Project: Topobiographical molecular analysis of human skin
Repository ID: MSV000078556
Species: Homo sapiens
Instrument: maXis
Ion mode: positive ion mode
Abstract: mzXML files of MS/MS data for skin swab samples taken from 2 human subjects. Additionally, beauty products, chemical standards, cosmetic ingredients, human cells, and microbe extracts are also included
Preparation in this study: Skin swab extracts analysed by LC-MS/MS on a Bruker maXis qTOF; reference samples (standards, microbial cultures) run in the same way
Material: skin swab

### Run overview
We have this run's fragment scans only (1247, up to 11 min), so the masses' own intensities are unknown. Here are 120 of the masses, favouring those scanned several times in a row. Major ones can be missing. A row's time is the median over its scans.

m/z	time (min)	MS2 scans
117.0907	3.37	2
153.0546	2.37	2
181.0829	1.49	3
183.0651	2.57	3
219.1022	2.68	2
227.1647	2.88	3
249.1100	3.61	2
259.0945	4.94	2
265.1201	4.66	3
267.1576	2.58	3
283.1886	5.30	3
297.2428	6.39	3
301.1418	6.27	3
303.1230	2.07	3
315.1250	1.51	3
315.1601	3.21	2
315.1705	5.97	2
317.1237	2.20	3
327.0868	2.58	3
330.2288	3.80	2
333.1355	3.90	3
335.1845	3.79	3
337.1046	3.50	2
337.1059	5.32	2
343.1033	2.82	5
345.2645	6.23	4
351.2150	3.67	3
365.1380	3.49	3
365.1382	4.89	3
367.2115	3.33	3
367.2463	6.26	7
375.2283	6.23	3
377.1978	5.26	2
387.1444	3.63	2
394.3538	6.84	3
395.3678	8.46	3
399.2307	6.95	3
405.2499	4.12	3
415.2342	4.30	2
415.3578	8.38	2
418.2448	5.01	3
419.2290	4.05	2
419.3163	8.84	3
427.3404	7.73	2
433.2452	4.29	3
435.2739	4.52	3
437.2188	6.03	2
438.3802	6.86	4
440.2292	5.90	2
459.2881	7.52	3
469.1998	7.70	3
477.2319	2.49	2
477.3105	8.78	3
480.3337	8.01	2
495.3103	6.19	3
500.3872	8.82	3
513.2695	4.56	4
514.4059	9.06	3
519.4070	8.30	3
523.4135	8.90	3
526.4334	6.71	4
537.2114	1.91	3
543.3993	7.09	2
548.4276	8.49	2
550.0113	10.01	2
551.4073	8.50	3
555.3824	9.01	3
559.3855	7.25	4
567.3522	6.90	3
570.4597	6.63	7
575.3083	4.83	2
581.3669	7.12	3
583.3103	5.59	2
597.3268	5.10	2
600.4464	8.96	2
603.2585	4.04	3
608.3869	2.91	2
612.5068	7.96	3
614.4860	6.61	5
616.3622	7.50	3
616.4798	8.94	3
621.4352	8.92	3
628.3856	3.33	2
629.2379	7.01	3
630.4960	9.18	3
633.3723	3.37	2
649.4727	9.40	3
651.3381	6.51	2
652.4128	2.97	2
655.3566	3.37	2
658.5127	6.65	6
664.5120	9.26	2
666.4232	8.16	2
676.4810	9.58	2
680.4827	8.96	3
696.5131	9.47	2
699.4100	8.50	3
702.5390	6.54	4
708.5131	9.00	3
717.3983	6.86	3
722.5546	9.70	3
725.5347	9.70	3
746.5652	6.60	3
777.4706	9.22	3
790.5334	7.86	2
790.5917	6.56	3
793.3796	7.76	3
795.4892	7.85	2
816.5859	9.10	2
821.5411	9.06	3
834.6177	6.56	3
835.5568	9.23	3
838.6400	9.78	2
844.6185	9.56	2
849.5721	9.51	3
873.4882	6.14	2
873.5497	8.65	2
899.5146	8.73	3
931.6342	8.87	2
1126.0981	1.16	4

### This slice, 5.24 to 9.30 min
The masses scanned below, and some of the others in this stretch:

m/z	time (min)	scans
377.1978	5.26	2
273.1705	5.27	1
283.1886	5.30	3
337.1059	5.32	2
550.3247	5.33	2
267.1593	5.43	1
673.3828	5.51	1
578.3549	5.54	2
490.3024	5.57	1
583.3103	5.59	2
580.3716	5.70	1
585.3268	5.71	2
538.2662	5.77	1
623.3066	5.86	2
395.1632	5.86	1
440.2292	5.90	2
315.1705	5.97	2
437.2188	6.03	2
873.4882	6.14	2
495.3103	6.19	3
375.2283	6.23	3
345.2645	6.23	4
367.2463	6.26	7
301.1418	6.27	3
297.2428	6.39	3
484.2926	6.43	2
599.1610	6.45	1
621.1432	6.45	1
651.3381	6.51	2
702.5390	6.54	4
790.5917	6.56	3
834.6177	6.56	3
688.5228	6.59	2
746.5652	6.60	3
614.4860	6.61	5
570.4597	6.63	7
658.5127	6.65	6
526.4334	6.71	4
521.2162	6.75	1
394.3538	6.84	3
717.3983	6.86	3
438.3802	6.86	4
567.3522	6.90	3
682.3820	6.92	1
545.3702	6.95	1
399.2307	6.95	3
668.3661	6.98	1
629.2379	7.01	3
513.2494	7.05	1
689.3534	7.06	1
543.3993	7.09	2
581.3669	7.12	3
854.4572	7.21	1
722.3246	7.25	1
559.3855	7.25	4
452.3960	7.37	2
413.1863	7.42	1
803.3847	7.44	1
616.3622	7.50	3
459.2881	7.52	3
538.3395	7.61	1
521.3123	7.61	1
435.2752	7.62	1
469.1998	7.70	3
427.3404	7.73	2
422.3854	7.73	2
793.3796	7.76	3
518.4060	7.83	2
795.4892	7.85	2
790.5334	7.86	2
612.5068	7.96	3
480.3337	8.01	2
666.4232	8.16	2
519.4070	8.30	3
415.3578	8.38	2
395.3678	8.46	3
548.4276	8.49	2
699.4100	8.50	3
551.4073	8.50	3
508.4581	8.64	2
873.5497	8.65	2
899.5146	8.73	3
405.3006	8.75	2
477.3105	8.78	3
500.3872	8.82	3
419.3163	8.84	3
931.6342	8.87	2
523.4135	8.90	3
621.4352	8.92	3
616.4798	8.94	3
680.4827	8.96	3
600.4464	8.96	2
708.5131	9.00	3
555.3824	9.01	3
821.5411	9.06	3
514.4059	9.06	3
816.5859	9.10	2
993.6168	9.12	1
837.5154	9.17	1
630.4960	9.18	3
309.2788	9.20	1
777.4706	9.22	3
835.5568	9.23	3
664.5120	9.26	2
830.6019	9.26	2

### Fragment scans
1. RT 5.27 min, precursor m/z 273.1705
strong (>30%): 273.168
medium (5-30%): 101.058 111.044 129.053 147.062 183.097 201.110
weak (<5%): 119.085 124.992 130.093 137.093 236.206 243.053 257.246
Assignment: Best ion formula, uncertain: C14H25O5+. A better scan would help confirm this. Estimated probability 0.75.

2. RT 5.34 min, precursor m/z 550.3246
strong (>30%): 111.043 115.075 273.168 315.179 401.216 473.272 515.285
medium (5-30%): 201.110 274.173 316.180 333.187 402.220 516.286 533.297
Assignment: Likely formula C26H44O11 ([M+NH4]+, ion C26H48NO11+). Estimated probability 0.78.
Structure candidates for C26H44O11 [M+NH4]+, most likely first: CC(=O)OCCCCOC(=O)CCCCC(=O)OCCCCOC(=O)CCCCC(=O)OCCCCO (in silico), p=10%; none of these, p=90%

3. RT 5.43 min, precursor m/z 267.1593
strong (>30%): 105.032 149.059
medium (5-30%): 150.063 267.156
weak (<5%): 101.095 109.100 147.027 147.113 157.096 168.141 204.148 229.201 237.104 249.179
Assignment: [M+H]+ of C15H22O4; best candidate, uncertain: 2-(2-butoxyethoxy)ethyl benzoate, CCCCOCCOCCOC(=O)c1ccccc1. Estimated probability 0.69. Likely class: Benzene and substituted derivatives.
Structure candidates for C15H22O4 [M+H]+, most likely first: 2-(2-butoxyethoxy)ethyl benzoate, CCCCOCCOCCOC(=O)c1ccccc1, p=69%; none of these, p=31%

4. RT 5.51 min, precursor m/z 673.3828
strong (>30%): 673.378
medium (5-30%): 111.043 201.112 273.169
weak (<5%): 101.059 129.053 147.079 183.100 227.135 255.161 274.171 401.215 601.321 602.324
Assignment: Assigned ions: 273.169 C14H25O5+, 111.043 C6H7O2+. Likely formula C34H56O13 ([M+H]+, ion C34H57O13+). Estimated probability 0.71.

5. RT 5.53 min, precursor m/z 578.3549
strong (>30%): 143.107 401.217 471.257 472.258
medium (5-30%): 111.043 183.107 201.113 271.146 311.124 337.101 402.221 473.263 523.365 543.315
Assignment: Likely formula C28H48O11 ([M+NH4]+, ion C28H52NO11+).

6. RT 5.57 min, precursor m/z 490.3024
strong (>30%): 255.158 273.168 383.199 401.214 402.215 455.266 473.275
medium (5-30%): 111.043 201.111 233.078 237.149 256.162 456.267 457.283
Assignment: Best ion formula, uncertain: C24H44NO9+. Estimated probability 0.53.

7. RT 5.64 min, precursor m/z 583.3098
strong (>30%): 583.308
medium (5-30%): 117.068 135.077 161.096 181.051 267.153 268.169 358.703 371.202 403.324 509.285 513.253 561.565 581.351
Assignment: Appears at about the same time as scan 5, and together they fit one molecule, C28H48O11, as [M+NH4]+ there and [M+Na]+ here. That would make the ion C28H48NaO11+.

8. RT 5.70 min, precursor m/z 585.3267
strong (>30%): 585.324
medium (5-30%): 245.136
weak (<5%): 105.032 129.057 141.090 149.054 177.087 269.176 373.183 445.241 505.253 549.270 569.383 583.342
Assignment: Likely formula C28H50O11 ([M+Na]+, ion C28H50NaO11+). This ion alone may not settle the call. Estimated probability 0.72.

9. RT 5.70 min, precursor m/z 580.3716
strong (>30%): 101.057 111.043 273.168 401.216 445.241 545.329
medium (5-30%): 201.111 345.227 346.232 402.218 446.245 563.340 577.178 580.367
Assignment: Appears at about the same time as scan 8, and together they fit one molecule, C28H50O11, as [M+Na]+ there and [M+NH4]+ here. So this ion is probably C28H54NO11+.

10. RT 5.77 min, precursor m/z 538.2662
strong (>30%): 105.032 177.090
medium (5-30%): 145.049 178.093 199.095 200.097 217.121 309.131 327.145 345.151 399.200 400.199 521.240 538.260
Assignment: Best ion formula, uncertain: C27H40NO10+. Estimated probability 0.69.

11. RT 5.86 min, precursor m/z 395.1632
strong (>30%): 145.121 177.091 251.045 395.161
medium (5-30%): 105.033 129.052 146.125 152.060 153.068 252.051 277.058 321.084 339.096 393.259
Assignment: Likely formula C20H27O6P ([M+H]+, ion C20H28O6P+). Estimated probability 0.83.
Structure candidates for C20H27O6P [M+H]+, most likely first: CCCCOCCOCCOP(=O)(Oc1ccccc1)Oc1ccccc1 (in silico), p=19%; none of these, p=81%

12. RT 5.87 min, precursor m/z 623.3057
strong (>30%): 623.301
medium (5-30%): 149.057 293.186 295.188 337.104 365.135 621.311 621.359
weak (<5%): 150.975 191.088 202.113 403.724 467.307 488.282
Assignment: [M+Na]+ of C30H48O12; best candidate, uncertain: (AA-BD)3 cyclic, O=C1CCCCC(=O)OCCCCOC(=O)CCCCC(=O)OCCCCOC(=O)CCCCC(=O)OCCCCO1. This ion alone may not settle the call. Estimated probability 0.52.

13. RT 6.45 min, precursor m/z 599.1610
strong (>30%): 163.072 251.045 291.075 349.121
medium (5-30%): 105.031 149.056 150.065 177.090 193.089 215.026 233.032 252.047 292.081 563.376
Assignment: Likely formula C30H32O9P2 ([M+H]+, ion C30H33O9P2+). A better scan would help confirm this. Estimated probability 0.86.
Structure candidates for C30H32O9P2 [M+H]+, most likely first: CC(COP(=O)(Oc1ccccc1)Oc1ccccc1)OC(C)COP(=O)(Oc1ccccc1)Oc1ccccc1, p=12%; O=P(OCCCOCCCOP(=O)(Oc1ccccc1)Oc1ccccc1)(Oc1ccccc1)Oc1ccccc1 (in silico), p=5%; none of these, p=83%

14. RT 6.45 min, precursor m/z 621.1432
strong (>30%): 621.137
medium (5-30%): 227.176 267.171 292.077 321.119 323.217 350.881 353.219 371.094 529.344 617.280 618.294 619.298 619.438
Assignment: Appears at about the same time as scan 13, and the two masses fit one molecule, C30H32O9P2, as [M+H]+ there and [M+Na]+ here. So this ion is probably C30H32NaO9P2+.

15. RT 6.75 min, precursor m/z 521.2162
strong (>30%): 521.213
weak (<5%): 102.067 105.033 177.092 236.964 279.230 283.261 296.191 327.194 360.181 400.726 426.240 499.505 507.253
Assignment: Best ion formula, uncertain: C28H34NaO8+. This ion alone may not settle the call.

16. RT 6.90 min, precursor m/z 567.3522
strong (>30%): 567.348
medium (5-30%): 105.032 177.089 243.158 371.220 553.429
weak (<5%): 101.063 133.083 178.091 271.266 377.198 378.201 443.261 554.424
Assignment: Best ion formula, uncertain: C29H52NaO9+. This ion alone may not settle the call.

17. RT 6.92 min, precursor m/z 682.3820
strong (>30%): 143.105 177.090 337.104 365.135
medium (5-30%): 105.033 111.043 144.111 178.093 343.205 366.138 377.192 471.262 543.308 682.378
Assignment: Fragments: 177.090 C11H13O2+, 143.105 C8H15O2+. Best ion formula, uncertain: C35H56NO12+. Estimated probability 0.65.

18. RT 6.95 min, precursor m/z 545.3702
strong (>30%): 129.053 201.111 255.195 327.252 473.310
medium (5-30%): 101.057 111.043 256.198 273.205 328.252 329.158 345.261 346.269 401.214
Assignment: Assigned product ions: 327.252 C19H35O4+, 255.195 C15H27O3+. Best ion formula, uncertain: C29H53O9+. Estimated probability 0.51.

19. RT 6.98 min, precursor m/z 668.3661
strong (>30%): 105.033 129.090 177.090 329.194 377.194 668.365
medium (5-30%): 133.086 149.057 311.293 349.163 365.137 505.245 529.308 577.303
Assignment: Assigned product ions: 377.194 C21H29O6+, 329.194 C17H29O6+, 311.293 C20H39O2+, 177.090 C11H13O2+, 129.090 C7H13O2+, 105.033 C7H5O+. Likely formula C34H50O12 ([M+NH4]+, ion C34H54NO12+). Estimated probability 0.76.

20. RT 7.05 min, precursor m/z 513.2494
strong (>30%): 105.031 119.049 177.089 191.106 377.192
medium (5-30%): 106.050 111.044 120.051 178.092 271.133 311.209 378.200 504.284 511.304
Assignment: Best ion formula, uncertain: C29H37O8+. Estimated probability 0.65.

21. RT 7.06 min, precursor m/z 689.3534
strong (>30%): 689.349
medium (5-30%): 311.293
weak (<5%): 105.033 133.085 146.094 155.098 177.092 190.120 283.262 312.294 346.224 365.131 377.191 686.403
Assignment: Likely formula C35H54O12 ([M+Na]+, ion C35H54NaO12+). This ion alone may not settle the call. Estimated probability 0.77.

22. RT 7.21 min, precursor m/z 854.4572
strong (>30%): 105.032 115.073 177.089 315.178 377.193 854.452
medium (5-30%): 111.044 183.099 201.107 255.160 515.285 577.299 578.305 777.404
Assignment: Assigned product ions: 515.285 C26H43O10+, 377.193 C21H29O6+, 315.178 C16H27O6+, 177.089 C11H13O2+, 115.073 C6H11O2+, 105.032 C7H5O+. Best ion formula, uncertain: C43H68NO16+. Estimated probability 0.59.

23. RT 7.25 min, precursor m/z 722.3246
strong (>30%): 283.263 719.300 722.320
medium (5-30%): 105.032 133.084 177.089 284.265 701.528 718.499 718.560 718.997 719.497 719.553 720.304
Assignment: Best ion formula, uncertain: C38H50NaO12+. The selected precursor is its M+1 isotope peak.

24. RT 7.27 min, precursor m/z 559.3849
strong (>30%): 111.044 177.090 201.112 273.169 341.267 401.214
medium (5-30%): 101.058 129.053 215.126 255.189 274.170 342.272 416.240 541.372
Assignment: Likely formula C30H54O9 ([M+H]+, ion C30H55O9+). Estimated probability 0.74.

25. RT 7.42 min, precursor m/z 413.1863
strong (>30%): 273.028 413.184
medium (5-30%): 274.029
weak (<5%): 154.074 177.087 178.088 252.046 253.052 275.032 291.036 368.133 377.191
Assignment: [M+Na]+ of C22H31O4P; best candidate, uncertain: Isodecyl diphenyl phosphate, CC(C)CCCCCCCOP(=O)(Oc1ccccc1)Oc1ccccc1. Estimated probability 0.55. Likely class: Organic phosphoric acids and derivatives.
Structure candidates for C22H31O4P [M+Na]+, most likely first: Isodecyl diphenyl phosphate, CC(C)CCCCCCCOP(=O)(Oc1ccccc1)Oc1ccccc1, p=55%; decyl diphenyl phosphate, CCCCCCCCCCOP(=O)(Oc1ccccc1)Oc1ccccc1, p=10%; 3,7-dimethyloctyl diphenyl phosphate, CC(C)CCCC(C)CCOP(=O)(Oc1ccccc1)Oc1ccccc1, p=3%; none of these, p=32%

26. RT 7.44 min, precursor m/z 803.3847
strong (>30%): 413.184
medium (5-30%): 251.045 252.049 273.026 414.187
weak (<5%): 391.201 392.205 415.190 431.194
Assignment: Elutes with scan 25, and the two masses fit one molecule, C22H31O4P, as [M+Na]+ there and [2M+Na]+ here. That would make the ion C44H62NaO8P2+.

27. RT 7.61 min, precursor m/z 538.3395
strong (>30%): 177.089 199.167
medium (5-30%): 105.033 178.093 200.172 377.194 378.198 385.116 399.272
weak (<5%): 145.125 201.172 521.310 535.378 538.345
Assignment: Likely formula C29H44O8 ([M+NH4]+, ion C29H48NO8+). Estimated probability 0.85.

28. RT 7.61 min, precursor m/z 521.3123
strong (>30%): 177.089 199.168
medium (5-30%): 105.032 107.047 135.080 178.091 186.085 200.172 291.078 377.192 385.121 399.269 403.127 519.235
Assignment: Elutes with scan 27, and together they fit one molecule, C29H44O8, as [M+NH4]+ there and [M+H]+ here. That would make the ion C29H45O8+.

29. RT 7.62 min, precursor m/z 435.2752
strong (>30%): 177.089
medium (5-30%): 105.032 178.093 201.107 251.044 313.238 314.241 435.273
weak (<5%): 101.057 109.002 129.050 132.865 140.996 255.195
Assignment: Best ion formula, uncertain: C25H39O6+. Estimated probability 0.60.

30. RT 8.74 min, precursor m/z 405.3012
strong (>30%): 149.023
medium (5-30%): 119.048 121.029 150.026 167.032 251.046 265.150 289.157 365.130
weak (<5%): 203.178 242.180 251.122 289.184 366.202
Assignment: Best ion formula, uncertain: C25H41O4+. A better scan would help confirm this. Estimated probability 0.70.
Structure candidates for C25H40O4 [M+H]+, most likely first: 2-heptadecoxycarbonylbenzoic acid, CCCCCCCCCCCCCCCCCOC(=O)c1ccccc1C(=O)O, p=6%; 1-O-decyl 2-O-heptan-2-yl benzene-1,2-dicarboxylate, CCCCCCCCCCOC(=O)c1ccccc1C(=O)OC(C)CCCCC, p=4%; 1-O-heptyl 2-O-(8-methylnonyl) benzene-1,2-dicarboxylate, CCCCCCCOC(=O)c1ccccc1C(=O)OCCCCCCCC(C)C, p=4%; none of these, p=86%

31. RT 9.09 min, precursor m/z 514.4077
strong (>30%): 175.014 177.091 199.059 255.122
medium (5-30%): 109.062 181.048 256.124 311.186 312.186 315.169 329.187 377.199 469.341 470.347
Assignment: Best ion formula, uncertain: C29H56NO6+. This ion alone may not settle the call.

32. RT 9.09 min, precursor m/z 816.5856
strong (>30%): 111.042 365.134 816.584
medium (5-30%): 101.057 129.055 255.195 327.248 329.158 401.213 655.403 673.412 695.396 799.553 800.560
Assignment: Best ion formula, uncertain: C44H82NO12+. A better scan would help confirm this. Estimated probability 0.77.

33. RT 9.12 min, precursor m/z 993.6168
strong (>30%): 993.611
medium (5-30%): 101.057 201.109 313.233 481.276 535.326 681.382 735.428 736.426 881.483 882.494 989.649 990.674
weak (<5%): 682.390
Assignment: Likely formula C52H90O16 ([M+Na]+, ion C52H90NaO16+). A better scan would help confirm this. Estimated probability 0.71.

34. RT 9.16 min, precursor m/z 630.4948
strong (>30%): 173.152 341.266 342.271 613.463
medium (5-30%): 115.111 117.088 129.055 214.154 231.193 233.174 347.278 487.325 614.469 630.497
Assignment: Assigned ions: 613.463 C35H65O8+, 487.325 C26H47O8+, 341.266 C20H37O4+, 231.193 C13H27O3+, 173.152 C10H21O2+, 115.111 C7H15O+. Likely formula C35H64O8 ([M+NH4]+, ion C35H68NO8+). Estimated probability 0.85.

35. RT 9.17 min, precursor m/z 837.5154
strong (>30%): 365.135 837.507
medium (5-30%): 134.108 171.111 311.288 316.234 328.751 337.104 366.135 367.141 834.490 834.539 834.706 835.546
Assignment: Best ion formula, uncertain: C44H78KO12+. This ion alone may not settle the call. Estimated probability 0.53.

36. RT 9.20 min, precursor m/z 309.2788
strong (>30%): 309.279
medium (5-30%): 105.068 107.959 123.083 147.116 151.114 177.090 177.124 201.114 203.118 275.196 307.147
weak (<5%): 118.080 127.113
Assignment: Best ion formula, uncertain: C20H37O2+. A better scan would help confirm this.

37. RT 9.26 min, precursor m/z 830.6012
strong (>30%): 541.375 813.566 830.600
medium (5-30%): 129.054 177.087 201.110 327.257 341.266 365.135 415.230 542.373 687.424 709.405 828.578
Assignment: Best ion formula, uncertain: C45H84NO12+. A better scan would help confirm this.

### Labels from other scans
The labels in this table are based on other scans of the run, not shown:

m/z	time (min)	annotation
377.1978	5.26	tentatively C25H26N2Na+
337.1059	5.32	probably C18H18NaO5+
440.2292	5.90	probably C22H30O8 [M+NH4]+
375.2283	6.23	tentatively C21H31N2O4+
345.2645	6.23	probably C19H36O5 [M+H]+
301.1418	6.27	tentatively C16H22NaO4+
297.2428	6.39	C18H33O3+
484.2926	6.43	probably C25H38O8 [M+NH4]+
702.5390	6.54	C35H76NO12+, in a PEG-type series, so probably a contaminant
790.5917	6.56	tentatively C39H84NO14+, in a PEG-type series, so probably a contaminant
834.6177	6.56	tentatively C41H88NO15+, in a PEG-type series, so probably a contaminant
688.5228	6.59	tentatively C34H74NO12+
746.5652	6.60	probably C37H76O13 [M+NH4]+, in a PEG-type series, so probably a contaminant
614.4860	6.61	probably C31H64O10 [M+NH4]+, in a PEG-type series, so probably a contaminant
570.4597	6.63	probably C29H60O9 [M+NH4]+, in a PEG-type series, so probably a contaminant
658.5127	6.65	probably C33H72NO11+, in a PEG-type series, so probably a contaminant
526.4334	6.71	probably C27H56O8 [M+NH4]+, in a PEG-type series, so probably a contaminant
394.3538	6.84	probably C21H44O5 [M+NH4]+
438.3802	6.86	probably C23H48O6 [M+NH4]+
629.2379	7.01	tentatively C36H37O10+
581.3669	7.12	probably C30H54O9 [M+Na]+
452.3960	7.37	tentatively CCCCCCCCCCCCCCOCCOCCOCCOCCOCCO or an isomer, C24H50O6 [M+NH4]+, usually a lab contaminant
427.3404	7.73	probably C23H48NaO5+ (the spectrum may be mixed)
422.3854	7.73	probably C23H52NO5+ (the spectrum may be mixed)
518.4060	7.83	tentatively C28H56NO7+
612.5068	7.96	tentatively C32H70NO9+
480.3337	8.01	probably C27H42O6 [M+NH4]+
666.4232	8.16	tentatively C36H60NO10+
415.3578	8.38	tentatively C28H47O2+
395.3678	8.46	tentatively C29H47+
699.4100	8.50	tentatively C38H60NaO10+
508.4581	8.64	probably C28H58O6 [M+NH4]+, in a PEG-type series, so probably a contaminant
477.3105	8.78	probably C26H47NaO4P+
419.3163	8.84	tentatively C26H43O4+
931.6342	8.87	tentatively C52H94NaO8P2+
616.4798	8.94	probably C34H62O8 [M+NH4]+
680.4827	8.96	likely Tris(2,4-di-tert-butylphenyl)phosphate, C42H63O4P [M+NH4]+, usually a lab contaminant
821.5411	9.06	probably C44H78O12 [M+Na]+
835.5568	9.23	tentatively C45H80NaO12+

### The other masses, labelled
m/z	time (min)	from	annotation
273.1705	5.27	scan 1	tentatively C14H25O5+
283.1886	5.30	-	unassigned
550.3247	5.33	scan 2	probably C26H44O11 [M+NH4]+
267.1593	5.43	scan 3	tentatively 2-(2-butoxyethoxy)ethyl benzoate, C15H22O4 [M+H]+, usually a lab contaminant
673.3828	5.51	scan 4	probably C34H56O13 [M+H]+
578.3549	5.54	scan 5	probably C28H48O11 [M+NH4]+
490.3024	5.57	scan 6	tentatively C24H44NO9+
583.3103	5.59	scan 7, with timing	probably [M+Na]+ of the molecule that gives 578.3549 (C28H48O11)
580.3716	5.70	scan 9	probably C28H50O11 [M+NH4]+
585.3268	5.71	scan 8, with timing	probably [M+Na]+ of the molecule that gives 580.3716 (C28H50O11)
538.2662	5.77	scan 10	tentatively C27H40NO10+
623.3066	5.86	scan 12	tentatively (AA-BD)3 cyclic, C30H48O12 [M+Na]+, usually a lab contaminant
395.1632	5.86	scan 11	probably C20H27O6P [M+H]+
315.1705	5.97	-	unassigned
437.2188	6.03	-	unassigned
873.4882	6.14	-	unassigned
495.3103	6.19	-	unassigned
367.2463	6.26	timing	probably [M+Na]+ of the molecule that gives 345.2645 (C19H36O5)
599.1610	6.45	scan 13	probably C30H32O9P2 [M+H]+
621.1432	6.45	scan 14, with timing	probably [M+Na]+ of the molecule that gives 599.1610 (C30H32O9P2)
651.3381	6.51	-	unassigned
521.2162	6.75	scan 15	tentatively C28H34NaO8+
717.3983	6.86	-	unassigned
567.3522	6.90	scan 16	tentatively C29H52NaO9+
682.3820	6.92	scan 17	tentatively C35H56NO12+
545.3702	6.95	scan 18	tentatively C29H53O9+
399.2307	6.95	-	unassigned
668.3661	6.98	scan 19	probably C34H50O12 [M+NH4]+
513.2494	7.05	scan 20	tentatively C29H37O8+
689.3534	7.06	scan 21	probably C35H54O12 [M+Na]+
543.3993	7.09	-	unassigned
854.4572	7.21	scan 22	tentatively C43H68NO16+
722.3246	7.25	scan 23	perhaps an isotope peak of C38H50NaO12+
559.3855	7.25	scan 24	probably C30H54O9 [M+H]+
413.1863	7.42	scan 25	tentatively Isodecyl diphenyl phosphate, C22H31O4P [M+Na]+, usually a lab contaminant
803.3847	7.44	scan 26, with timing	probably [2M+Na]+ of the molecule that gives 413.1863 (tentatively Isodecyl diphenyl phosphate), usually a lab contaminant
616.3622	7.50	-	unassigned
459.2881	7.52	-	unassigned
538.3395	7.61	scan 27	probably C29H44O8 [M+NH4]+
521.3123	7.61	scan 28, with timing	probably [M+H]+ of the molecule that gives 538.3395 (C29H44O8)
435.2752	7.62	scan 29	tentatively C25H39O6+
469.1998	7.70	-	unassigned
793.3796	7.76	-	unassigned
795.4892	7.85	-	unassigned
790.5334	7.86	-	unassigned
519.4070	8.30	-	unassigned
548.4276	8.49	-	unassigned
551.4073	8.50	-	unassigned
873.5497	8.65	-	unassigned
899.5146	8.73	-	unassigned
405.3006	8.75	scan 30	tentatively C25H41O4+
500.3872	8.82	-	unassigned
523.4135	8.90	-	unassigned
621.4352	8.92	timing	probably [M+Na]+ of the molecule that gives 616.4798 (C34H62O8)
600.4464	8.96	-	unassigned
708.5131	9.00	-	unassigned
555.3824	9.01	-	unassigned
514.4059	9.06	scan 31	tentatively C29H56NO6+
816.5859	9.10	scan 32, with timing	probably [M+NH4]+ of the molecule that gives 821.5411 (C44H78O12)
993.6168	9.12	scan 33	probably C52H90O16 [M+Na]+
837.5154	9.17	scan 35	tentatively C44H78KO12+
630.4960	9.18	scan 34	probably C35H64O8 [M+NH4]+
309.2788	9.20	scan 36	tentatively C20H37O2+
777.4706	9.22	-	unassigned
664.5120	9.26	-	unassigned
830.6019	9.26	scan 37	tentatively C45H84NO12+

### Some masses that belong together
- At 5.54 min, 2 masses probably come from one molecule, C28H48O11: 578.3549 [M+NH4]+ and 583.3103 [M+Na]+.
- At 5.70 min, 2 masses probably come from one molecule, C28H50O11: 580.3716 [M+NH4]+ and 585.3268 [M+Na]+.
- At 6.23 min, 2 masses probably come from one molecule, C19H36O5: 345.2645 [M+H]+ and 367.2463 [M+Na]+.
- At 6.45 min, 2 masses probably come from one molecule, C30H32O9P2: 599.1610 [M+H]+ and 621.1432 [M+Na]+.
- At 7.42 min, 2 masses probably come from one molecule, tentatively Isodecyl diphenyl phosphate (C22H31O4P), usually a lab contaminant: 413.1863 [M+Na]+ and 803.3847 [2M+Na]+.
- At 7.61 min, 2 masses probably come from one molecule, C29H44O8: 538.3395 [M+NH4]+ and 521.3123 [M+H]+.
- At 8.94 min, 2 masses probably come from one molecule, C34H62O8: 616.4798 [M+NH4]+ and 621.4352 [M+Na]+.
- At 9.06 min, 2 masses probably come from one molecule, C44H78O12: 821.5411 [M+Na]+ and 816.5859 [M+NH4]+.